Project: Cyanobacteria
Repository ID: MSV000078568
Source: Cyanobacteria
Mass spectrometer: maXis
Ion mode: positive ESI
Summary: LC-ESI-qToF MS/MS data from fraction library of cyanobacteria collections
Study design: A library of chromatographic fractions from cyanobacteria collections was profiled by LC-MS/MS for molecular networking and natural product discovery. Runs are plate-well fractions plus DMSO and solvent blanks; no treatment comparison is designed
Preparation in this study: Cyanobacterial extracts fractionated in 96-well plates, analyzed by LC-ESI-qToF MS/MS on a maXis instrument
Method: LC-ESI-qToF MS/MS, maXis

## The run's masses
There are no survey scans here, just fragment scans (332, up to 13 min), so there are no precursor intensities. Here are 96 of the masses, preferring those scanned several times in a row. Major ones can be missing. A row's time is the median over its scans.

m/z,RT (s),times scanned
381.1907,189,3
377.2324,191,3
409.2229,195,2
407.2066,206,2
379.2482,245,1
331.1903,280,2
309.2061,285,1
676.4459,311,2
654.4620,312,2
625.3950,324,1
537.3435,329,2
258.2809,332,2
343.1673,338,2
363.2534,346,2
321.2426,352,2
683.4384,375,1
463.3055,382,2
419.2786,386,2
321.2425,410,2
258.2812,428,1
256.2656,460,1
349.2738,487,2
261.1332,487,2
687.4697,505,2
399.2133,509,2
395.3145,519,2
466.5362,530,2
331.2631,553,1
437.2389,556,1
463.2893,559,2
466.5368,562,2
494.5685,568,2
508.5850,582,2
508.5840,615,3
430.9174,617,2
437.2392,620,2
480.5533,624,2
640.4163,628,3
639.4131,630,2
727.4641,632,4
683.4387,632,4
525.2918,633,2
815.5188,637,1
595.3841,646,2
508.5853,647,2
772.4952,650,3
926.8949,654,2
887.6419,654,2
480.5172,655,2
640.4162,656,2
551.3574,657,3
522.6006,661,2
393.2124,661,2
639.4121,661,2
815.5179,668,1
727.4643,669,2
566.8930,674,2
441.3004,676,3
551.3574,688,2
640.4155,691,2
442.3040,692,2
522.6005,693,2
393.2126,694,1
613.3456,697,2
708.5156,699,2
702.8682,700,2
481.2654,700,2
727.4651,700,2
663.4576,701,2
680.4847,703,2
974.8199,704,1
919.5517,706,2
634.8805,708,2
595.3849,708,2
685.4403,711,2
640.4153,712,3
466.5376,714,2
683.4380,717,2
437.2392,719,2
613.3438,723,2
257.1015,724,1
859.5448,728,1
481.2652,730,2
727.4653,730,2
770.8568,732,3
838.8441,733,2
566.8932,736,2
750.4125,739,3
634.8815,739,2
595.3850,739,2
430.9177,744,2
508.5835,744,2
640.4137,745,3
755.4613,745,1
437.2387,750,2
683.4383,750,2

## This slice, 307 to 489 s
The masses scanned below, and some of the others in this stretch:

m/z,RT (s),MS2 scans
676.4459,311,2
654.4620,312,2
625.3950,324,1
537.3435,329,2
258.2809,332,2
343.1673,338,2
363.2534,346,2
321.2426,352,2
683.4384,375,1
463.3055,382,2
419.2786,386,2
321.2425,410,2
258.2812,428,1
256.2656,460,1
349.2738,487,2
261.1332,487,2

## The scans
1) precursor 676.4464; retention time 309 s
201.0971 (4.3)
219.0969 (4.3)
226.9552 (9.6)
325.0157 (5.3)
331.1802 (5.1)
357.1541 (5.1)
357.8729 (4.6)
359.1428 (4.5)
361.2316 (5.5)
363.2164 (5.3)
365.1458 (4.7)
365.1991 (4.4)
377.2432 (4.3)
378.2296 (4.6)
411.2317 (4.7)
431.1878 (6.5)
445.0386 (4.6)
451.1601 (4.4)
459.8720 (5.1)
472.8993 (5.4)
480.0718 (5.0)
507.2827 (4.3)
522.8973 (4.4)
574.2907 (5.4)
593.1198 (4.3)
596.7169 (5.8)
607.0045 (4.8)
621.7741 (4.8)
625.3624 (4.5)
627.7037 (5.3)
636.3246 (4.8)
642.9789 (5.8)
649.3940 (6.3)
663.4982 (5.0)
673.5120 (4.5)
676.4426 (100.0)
Tentative composition C37H59N5NaO5+. This ion alone may not settle the call.

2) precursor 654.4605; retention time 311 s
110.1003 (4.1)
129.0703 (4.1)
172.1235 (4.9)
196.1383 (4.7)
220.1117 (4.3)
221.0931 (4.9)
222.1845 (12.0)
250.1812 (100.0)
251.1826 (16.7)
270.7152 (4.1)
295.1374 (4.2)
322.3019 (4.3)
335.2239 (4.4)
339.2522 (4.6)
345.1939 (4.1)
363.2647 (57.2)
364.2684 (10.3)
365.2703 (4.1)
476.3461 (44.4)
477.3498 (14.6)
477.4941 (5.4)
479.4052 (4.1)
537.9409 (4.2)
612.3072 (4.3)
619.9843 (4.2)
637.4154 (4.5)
[M+H]+ of C37H59N5O5; probably dragonamide A, C#CCCCCC(C)C(=O)N(C)C(C(=O)N(C)C(C(=O)N(C)C(C(=O)N(C)C(Cc1ccccc1)C(N)=O)C(C)C)C(C)C)C(C)C or a near isomer. Likely class: Carboxylic acids and derivatives.
Peaks:
- 129.0703 = C10H9+
- 196.1383 = C5H18N5O3+
- 220.1117 = C16H14N+
- 221.0931 = C11H13N2O3+
- 222.1845 = C14H24NO+
- 250.1812 = C15H24NO2+
- 295.1374 = C13H19N4O4+
- 476.3461 = C27H46N3O4+ (C10H14N2O lost)

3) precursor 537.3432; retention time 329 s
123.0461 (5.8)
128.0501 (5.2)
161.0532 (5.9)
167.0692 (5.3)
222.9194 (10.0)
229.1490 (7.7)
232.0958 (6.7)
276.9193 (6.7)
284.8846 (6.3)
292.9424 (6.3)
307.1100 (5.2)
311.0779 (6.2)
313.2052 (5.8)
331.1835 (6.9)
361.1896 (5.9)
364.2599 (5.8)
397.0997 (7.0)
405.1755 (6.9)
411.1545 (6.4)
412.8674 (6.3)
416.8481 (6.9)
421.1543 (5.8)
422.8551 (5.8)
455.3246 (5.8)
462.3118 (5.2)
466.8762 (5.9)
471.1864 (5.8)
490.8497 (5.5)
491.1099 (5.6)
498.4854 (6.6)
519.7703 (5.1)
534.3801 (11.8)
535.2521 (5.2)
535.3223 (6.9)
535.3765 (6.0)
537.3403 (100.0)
Tentative composition C28H50NaO8+. This scan alone may not settle the call.

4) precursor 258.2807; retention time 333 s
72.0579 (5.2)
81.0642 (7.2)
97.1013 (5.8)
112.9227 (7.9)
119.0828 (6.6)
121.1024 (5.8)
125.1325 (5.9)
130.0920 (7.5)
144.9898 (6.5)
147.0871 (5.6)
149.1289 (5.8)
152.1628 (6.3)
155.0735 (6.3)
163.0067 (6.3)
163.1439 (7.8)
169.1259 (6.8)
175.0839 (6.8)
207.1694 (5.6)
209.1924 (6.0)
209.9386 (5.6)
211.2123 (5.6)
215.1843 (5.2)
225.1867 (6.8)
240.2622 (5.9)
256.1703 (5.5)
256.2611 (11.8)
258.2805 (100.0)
Tentative composition C16H36NO+. This scan alone may not settle the call.

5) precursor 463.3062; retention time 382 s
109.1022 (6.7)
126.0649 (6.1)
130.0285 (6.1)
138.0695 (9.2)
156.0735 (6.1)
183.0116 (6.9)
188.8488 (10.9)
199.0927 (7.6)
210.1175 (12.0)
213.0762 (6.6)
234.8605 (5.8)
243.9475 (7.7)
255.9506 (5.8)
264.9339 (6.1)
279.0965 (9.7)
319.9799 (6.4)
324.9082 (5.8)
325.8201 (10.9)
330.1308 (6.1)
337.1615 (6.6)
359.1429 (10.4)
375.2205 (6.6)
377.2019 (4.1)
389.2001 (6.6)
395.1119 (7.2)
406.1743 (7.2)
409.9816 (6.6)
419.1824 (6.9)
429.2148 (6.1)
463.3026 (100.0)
Tentative composition C25H44NaO6+. This ion alone may not settle the call.

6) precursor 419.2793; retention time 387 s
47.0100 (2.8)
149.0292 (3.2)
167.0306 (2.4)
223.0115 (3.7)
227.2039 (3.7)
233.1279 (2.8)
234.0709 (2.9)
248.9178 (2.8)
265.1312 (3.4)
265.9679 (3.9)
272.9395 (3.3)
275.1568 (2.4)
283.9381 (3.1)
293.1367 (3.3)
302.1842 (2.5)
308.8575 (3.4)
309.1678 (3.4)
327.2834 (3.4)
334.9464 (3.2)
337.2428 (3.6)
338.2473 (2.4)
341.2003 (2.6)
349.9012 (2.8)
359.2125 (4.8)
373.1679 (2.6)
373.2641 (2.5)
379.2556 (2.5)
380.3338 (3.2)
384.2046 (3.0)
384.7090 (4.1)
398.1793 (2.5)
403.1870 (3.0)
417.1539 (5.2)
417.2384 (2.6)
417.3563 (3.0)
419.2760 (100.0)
Tentative composition C23H40NaO5+. This ion alone may not settle the call.

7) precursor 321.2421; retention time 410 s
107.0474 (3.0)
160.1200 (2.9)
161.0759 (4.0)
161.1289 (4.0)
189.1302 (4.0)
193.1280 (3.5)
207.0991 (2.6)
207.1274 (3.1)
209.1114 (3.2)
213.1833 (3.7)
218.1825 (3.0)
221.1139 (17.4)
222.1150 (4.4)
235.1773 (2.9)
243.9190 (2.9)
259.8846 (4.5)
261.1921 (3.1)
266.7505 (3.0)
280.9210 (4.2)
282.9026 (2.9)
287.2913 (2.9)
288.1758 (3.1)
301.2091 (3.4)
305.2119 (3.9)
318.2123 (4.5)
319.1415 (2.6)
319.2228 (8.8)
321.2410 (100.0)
Tentative composition C20H33O3+. This scan alone may not settle the call.

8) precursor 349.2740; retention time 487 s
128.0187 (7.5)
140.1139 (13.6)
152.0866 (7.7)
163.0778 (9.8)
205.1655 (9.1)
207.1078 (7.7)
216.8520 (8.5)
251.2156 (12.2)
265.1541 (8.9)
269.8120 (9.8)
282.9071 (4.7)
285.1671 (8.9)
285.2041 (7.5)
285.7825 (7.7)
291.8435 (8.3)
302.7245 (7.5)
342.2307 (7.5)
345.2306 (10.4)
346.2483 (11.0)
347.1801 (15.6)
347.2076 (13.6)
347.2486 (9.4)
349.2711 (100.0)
Tentative composition C22H37O3+. This scan alone may not settle the call.

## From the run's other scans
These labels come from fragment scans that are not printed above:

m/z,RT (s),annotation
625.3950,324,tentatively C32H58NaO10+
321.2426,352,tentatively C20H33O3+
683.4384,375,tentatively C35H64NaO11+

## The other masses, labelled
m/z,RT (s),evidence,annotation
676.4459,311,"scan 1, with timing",probably [M+Na]+ of the molecule that gives 654.4620 (likely dragonamide A or an isomer)
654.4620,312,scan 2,"likely dragonamide A or an isomer, C37H59N5O5 [M+H]+"
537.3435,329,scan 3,tentatively C28H50NaO8+
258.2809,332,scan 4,tentatively C16H36NO+
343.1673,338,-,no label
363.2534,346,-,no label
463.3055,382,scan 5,tentatively C25H44NaO6+
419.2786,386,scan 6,tentatively C23H40NaO5+
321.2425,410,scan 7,tentatively C20H33O3+
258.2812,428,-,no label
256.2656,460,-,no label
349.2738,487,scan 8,tentatively C22H37O3+
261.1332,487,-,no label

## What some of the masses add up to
- At 312 s, 2 masses probably come from one molecule, likely dragonamide A or an isomer (C37H59N5O5): 654.4620 [M+H]+ and 676.4459 [M+Na]+.